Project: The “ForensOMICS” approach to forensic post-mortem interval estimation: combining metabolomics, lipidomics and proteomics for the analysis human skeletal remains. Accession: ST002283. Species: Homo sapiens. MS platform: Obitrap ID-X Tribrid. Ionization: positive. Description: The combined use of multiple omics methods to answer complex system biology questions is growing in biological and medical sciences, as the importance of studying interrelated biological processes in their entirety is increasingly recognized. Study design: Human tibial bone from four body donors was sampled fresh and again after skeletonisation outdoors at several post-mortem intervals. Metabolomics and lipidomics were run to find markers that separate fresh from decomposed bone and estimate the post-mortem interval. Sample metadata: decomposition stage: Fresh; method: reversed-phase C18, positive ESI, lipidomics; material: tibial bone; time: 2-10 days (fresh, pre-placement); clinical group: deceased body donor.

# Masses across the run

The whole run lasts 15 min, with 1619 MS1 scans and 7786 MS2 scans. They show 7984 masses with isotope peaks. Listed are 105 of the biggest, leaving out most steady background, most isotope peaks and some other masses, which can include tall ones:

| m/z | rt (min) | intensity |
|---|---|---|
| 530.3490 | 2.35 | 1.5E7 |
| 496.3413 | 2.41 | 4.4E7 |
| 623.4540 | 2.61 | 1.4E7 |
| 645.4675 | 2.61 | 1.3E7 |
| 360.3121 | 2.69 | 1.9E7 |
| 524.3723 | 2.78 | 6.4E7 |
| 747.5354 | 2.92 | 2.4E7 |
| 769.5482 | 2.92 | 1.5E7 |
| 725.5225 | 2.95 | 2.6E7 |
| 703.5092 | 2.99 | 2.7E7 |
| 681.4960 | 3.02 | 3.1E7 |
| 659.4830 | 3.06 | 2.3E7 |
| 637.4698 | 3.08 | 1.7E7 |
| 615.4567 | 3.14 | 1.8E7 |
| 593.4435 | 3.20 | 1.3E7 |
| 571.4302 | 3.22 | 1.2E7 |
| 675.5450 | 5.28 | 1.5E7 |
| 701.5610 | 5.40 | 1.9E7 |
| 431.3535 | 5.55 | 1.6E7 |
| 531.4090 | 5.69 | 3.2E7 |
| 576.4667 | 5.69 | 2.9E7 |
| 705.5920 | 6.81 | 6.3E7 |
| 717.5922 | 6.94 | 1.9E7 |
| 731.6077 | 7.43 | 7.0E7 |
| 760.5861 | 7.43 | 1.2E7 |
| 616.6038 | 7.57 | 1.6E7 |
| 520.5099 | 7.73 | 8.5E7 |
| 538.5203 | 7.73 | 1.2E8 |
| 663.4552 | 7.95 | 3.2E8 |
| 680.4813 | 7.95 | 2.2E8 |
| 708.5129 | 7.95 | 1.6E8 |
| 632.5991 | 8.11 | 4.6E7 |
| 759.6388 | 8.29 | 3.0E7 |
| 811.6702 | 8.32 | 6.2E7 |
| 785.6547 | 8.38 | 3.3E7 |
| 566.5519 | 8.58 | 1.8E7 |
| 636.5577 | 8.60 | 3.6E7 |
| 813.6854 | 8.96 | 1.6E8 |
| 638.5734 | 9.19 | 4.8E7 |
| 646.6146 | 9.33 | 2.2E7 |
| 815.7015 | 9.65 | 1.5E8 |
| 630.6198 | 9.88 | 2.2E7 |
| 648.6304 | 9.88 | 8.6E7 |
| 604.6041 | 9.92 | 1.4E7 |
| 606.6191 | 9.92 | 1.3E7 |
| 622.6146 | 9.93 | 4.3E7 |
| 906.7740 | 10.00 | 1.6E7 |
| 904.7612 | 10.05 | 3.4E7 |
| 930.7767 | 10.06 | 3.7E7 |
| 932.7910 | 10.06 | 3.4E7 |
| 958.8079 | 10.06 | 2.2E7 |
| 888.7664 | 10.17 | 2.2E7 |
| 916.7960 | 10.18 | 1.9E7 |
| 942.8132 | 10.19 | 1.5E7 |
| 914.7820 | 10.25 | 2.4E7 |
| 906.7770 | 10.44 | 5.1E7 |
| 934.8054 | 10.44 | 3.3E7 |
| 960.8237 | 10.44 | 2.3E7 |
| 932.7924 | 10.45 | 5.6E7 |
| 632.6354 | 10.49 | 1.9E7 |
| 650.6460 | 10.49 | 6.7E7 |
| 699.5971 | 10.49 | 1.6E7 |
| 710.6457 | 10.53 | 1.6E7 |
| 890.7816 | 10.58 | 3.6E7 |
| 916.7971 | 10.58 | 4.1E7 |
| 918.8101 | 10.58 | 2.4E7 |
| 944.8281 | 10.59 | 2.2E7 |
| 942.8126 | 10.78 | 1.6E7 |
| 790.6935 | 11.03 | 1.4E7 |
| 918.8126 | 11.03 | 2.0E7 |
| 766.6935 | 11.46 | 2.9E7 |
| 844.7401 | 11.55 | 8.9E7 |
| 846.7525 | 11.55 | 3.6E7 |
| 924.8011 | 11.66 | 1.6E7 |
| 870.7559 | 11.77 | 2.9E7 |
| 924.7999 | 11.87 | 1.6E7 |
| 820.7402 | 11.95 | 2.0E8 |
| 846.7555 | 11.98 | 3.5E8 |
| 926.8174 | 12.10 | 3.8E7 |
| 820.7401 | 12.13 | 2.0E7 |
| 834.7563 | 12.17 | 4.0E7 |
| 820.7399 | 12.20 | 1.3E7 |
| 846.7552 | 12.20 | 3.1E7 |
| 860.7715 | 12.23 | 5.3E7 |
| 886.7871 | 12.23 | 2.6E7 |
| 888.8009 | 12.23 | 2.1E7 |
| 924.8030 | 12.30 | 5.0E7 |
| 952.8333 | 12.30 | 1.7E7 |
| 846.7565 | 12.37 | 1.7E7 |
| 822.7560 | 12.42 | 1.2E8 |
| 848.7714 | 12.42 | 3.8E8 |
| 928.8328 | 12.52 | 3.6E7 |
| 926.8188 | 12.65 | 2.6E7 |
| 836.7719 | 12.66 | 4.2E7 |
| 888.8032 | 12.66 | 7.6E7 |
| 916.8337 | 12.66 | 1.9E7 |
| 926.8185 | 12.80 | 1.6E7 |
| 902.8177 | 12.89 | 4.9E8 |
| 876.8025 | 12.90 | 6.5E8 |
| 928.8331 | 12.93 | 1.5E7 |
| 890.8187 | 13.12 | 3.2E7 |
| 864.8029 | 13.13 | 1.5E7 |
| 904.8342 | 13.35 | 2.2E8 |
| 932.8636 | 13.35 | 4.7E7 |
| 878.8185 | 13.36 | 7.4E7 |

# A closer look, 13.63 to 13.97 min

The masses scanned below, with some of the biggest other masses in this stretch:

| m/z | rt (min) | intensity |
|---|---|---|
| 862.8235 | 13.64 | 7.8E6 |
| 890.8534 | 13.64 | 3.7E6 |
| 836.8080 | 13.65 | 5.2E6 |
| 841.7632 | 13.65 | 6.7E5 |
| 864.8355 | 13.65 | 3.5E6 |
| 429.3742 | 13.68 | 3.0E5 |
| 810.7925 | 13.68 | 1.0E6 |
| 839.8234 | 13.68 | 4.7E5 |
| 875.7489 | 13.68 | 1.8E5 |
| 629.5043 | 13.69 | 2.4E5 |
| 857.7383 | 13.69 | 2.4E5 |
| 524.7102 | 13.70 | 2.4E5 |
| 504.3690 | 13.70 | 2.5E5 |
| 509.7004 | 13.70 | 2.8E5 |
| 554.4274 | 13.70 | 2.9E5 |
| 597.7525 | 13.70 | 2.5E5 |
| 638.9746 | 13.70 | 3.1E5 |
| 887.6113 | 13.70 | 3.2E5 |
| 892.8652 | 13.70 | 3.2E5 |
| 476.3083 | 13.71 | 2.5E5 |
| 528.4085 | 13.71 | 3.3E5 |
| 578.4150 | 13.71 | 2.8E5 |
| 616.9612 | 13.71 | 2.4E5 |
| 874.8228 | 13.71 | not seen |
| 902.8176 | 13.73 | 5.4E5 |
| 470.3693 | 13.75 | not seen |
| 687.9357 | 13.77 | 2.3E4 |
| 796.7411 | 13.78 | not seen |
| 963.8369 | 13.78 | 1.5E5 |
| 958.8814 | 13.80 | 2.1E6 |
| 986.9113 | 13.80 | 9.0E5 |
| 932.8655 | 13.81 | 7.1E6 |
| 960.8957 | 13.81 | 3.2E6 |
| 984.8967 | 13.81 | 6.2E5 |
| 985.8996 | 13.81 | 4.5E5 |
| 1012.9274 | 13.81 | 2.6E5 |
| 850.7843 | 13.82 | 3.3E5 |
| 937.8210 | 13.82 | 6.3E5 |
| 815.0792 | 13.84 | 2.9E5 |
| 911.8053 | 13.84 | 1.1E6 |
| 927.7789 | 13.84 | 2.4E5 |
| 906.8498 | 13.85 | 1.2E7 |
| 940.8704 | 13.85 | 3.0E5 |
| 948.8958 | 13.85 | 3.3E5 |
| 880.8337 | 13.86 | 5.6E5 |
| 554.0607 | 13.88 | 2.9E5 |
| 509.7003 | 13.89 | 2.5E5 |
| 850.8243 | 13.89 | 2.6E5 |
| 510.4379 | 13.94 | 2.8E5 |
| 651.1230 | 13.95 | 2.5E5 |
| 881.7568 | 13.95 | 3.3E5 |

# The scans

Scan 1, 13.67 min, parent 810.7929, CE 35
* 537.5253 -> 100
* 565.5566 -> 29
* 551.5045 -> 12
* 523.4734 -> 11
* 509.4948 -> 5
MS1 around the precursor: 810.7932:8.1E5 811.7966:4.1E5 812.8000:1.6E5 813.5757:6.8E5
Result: Best ion formula, uncertain: C51H104NO5+.

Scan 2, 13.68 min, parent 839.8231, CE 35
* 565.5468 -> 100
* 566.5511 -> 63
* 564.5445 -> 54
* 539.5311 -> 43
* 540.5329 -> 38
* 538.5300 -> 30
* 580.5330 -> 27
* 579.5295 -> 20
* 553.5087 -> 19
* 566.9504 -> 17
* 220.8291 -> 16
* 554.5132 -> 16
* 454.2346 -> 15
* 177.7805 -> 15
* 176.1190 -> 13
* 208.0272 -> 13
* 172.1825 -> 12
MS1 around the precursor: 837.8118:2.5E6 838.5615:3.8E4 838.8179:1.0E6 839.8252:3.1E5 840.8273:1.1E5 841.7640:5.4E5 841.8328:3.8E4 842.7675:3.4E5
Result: Best ion formula, uncertain: C53H108NO5+. What was isolated is the M+1 isotope of that ion.

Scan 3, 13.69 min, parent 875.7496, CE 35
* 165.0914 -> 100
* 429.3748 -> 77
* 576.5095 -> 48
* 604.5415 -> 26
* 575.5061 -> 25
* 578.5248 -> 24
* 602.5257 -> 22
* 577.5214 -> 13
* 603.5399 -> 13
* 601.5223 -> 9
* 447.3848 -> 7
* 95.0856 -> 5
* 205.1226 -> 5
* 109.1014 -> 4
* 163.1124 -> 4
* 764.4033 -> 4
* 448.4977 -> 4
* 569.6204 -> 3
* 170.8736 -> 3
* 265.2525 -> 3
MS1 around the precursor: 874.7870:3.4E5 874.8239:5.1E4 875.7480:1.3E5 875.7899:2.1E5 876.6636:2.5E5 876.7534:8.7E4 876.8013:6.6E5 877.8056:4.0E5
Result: Low-mass fragments fit 165.0914 C10H13O2+, 95.0856 C7H11+. The spectrum may be mixed.

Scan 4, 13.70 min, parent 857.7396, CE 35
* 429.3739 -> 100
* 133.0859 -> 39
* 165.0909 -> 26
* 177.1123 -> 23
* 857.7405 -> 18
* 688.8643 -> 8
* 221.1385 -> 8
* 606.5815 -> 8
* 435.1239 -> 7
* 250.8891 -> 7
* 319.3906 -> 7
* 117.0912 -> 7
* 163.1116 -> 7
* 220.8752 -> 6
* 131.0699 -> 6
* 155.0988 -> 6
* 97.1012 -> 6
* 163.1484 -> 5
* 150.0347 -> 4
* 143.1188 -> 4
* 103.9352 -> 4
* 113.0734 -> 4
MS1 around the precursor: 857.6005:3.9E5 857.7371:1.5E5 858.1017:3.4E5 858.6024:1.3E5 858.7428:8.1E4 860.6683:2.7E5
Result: Best ion formula, uncertain: C58H97O4+. Another ion of the same compound would help confirm this. The spectrum may be mixed.

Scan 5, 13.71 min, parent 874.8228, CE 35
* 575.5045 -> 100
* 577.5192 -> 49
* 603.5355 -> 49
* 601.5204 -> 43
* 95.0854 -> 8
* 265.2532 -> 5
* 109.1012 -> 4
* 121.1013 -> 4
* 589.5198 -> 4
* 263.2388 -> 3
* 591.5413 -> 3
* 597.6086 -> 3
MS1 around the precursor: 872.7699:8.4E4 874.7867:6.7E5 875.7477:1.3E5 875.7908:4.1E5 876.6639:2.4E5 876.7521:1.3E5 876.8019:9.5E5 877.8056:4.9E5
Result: Best ion formula, uncertain: C56H108NO5+.

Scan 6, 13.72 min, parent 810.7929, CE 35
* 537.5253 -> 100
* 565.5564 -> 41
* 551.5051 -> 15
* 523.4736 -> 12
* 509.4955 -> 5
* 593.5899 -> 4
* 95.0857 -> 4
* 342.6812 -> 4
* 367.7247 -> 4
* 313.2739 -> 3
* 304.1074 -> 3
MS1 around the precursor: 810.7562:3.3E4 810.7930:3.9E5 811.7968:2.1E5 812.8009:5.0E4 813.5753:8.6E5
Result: Best ion formula, uncertain: C51H104NO5+.

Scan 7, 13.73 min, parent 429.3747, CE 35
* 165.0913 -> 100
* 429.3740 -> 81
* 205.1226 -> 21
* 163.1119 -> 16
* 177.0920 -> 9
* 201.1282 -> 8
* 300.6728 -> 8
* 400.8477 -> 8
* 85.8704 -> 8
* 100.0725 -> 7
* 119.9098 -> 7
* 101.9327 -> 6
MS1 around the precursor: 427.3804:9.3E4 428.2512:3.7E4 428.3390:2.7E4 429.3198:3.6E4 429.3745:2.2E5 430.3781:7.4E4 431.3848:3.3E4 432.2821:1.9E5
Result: The ion is C29H49O2+. Likely class: Prenol lipids.
Ranked candidates: Cc1c(C)c2c(c(C)c1O)CCC(C)(C=CCC(C)CCCC(C)CCCC(C)C)O2 as [M+H]+ 0.25; 13-hydroxy-alpha-tocopherol, Cc1c(C)c2c(c(C)c1O)CCC(C)(CCCC(C)CCCC(C)CCCC(C)CO)O2 as [M+H-H2O]+ 0.05; C=C(C)C(CCC(C)CCCC(C)C)CCC1(C)CCc2c(C)c(O)c(C)c(C)c2O1 as [M+H]+ 0.04; Cc1c(C)c2c(c(C)c1O)CCC(C)(CCCC(C)CCCC(C)CCCC(C)(C)O)O2 as [M+H-H2O]+ 0.04; something else 0.62

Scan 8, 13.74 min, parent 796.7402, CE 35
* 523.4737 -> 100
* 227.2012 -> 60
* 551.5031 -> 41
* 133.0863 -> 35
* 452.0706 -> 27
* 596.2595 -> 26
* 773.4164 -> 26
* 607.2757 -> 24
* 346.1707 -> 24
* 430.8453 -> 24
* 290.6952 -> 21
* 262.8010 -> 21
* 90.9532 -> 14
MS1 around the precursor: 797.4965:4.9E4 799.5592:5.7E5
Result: triacylglycerol; TG 46:0; C49H94O6; [M+NH4]+. Only the total of carbons and double bonds is known.

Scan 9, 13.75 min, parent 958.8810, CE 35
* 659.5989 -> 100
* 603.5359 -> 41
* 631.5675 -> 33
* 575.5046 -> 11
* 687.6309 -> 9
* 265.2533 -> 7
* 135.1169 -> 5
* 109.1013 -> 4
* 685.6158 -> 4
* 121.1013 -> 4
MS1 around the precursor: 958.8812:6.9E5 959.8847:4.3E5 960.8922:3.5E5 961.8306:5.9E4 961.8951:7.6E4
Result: [M+NH4]+ of TG 58:3, C61H112O6 (rule-based lipid annotation). Sum composition; the individual chains are not resolved.

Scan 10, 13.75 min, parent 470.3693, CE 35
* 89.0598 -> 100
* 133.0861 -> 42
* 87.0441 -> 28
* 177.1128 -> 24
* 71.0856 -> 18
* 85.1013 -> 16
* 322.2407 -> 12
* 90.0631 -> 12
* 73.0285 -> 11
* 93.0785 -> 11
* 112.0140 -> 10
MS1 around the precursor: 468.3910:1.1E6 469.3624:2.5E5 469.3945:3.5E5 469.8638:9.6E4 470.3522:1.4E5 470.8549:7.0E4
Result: Best ion formula, uncertain: C23H52NO8+.
Ranked candidates for C23H48O8 [M+NH4]+: CCCCCCCCCOCCOCCOCCOCCOCCOCCOCCO 0.30; something else 0.70

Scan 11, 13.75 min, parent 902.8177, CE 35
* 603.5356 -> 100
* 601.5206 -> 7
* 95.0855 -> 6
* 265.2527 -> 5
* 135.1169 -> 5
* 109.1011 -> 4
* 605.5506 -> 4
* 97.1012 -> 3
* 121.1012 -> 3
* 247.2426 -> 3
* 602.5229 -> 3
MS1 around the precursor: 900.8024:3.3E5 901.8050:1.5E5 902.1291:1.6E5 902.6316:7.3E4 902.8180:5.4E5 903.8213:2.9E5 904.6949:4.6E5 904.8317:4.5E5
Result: triacylglycerol; TG 54:3; C57H104O6; [M+NH4]+. Only the total of carbons and double bonds is known.

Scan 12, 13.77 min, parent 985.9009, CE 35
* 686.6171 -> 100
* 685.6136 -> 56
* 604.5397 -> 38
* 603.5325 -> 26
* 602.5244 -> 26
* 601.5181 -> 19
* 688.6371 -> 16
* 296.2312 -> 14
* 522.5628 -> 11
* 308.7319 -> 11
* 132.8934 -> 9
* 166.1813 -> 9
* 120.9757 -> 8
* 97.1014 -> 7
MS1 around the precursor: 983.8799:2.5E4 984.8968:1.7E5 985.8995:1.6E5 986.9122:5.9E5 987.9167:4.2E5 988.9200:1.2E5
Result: The ion is C63H118NO6+. What was isolated is the M+1 isotope of that ion.

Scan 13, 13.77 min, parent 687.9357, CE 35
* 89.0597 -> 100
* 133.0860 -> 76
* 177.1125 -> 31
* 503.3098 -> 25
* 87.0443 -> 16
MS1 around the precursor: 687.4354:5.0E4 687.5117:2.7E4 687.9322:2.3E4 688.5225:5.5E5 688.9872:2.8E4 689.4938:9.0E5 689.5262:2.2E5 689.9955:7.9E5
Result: Low-mass fragments fit 89.0597 C4H9O2+, 87.0443 C4H7O2+. Possible markers: 89.0597 (polyethylene glycol unit). The spectrum may be mixed.

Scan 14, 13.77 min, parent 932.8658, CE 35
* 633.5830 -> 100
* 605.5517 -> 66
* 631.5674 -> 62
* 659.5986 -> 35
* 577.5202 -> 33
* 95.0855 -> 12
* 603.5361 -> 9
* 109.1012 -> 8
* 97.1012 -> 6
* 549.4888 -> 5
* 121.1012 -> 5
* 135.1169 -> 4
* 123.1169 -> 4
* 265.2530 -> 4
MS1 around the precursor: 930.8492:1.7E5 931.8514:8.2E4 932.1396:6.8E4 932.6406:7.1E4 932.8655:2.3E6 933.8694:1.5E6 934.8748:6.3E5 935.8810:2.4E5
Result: [M+NH4]+ of TG 56:2, C59H110O6 (rule-based lipid annotation).

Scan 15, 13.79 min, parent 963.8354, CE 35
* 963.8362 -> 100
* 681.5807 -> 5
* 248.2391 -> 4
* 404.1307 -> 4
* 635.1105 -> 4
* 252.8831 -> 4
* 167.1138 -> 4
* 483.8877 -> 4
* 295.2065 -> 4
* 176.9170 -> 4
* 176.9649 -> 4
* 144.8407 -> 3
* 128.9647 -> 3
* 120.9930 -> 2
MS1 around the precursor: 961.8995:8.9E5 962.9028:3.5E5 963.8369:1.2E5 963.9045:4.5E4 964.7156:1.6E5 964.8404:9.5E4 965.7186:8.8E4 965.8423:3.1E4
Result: Appears at about the same time as scan 9, and the two masses fit one molecule, C61H112O6, as [M+NH4]+ there and [M+Na]+ here. That would make the ion C61H112NaO6+.

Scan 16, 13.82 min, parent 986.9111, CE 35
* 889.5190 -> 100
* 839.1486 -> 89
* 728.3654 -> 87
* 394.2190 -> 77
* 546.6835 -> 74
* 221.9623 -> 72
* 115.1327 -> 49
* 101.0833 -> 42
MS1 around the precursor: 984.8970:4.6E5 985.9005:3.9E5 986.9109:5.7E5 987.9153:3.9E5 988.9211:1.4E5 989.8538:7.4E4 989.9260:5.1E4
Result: Best ion formula, uncertain: C63H120NO6+. Much of the strong signal is not assigned to this ion.

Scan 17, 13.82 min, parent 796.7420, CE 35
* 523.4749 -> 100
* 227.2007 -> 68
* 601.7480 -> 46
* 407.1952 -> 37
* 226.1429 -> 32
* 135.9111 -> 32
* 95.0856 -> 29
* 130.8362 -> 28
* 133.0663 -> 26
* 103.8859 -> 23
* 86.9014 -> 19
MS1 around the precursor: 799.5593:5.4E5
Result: Best ion formula, uncertain: C49H98NO6+.

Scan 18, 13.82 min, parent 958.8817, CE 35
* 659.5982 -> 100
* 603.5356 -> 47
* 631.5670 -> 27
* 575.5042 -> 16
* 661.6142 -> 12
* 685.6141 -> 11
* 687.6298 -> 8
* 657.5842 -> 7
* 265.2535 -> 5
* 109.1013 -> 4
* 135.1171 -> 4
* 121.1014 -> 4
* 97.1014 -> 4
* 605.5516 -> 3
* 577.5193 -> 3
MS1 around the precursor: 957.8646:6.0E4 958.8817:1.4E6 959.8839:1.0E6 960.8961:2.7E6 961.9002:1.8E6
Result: Lipid: TG 58:3 (C61H112O6, [M+NH4]+).

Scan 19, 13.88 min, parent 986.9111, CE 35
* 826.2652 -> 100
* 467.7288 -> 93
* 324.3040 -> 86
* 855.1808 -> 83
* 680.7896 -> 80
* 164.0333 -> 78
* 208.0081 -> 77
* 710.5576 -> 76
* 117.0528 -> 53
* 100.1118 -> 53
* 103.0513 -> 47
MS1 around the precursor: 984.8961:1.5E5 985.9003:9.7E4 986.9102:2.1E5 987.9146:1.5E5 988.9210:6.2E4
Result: Best ion formula, uncertain: C63H120NO6+. Much of the strong signal is not assigned to this ion.

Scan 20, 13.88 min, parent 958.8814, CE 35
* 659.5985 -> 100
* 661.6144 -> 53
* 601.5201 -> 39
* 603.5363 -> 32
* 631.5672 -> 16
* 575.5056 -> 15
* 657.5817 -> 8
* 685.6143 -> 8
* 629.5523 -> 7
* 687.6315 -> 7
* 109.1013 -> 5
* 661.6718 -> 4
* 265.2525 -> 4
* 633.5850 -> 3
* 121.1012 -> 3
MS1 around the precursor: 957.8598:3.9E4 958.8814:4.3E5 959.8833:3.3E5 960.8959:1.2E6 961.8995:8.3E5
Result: triacylglycerol; TG 58:3; C61H112O6; [M+NH4]+.

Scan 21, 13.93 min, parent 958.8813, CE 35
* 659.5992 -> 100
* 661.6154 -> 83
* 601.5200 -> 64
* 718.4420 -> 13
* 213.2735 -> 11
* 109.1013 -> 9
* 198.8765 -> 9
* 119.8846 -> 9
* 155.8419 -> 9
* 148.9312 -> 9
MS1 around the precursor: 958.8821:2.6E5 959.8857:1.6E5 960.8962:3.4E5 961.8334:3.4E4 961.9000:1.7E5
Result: triacylglycerol; TG 58:3; C61H112O6; [M+NH4]+. Sum composition; the individual chains are not resolved.

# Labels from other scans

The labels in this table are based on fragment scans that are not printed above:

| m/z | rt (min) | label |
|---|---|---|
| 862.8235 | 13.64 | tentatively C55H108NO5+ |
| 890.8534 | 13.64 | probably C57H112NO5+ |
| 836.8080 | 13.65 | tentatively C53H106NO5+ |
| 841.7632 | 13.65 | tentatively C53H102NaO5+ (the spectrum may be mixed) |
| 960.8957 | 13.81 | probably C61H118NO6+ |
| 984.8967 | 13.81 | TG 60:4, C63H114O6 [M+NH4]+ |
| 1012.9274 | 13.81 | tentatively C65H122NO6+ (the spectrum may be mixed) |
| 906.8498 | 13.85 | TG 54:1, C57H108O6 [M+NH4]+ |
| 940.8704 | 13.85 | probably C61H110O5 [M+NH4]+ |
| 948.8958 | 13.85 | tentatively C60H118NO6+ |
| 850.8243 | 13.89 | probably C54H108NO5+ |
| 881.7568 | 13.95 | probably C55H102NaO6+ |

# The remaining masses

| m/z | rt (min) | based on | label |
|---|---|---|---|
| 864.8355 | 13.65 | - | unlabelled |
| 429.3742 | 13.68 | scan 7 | C29H49O2+ |
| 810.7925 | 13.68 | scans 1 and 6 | tentatively C51H104NO5+ |
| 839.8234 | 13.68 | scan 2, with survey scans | probably an isotope peak of 836.8080 |
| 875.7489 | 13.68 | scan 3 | unlabelled |
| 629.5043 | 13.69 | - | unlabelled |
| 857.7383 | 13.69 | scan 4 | tentatively C58H97O4+ (the spectrum may be mixed) |
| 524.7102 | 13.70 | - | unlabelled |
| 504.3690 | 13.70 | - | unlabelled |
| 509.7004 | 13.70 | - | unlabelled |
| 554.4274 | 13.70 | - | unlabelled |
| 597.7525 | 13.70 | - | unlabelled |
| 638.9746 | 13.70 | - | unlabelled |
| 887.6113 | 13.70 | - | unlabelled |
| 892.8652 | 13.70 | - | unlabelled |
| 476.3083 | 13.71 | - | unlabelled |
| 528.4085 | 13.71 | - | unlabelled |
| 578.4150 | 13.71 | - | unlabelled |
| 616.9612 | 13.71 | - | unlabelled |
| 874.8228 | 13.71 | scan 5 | tentatively C56H108NO5+ (not in the survey scan, so doubtful) |
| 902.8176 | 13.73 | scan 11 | TG 54:3, C57H104O6 [M+NH4]+ |
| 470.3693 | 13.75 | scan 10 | tentatively C23H52NO8+ (not in the survey scan, so doubtful) |
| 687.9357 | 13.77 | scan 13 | unlabelled |
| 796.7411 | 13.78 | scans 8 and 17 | TG 46:0, C49H94O6 [M+NH4]+ (not in the survey scan, so doubtful) |
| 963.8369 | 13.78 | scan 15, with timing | probably [M+Na]+ of the molecule that gives 958.8814 (TG 58:3) |
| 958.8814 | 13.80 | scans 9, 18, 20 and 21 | TG 58:3, C61H112O6 [M+NH4]+ |
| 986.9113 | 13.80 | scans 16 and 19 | tentatively C63H120NO6+ (the spectrum may be mixed) |
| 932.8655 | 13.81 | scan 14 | TG 56:2, C59H110O6 [M+NH4]+ |
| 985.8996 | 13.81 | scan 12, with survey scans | probably an isotope peak of 984.8967 |
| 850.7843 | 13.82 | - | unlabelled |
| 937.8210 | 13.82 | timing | probably [M+Na]+ of the molecule that gives 932.8655 (TG 56:2) |
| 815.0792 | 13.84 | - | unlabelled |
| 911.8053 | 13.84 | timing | probably [M+Na]+ of the molecule that gives 906.8498 (TG 54:1) |
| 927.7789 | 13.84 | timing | probably [M+K]+ of the molecule that gives 906.8498 (TG 54:1) |
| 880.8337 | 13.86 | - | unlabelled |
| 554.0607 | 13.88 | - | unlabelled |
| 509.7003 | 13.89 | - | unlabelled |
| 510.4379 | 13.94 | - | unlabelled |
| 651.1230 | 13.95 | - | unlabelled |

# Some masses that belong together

- At 13.80 min, 2 masses probably come from one molecule, TG 58:3 (C61H112O6): 958.8814 [M+NH4]+ and 963.8369 [M+Na]+.
- At 13.81 min, 2 masses probably come from one molecule, TG 56:2 (C59H110O6): 932.8655 [M+NH4]+ and 937.8210 [M+Na]+.
- At 13.85 min, 3 masses probably come from one molecule, TG 54:1 (C57H108O6): 906.8498 [M+NH4]+, 911.8053 [M+Na]+ and 927.7789 [M+K]+.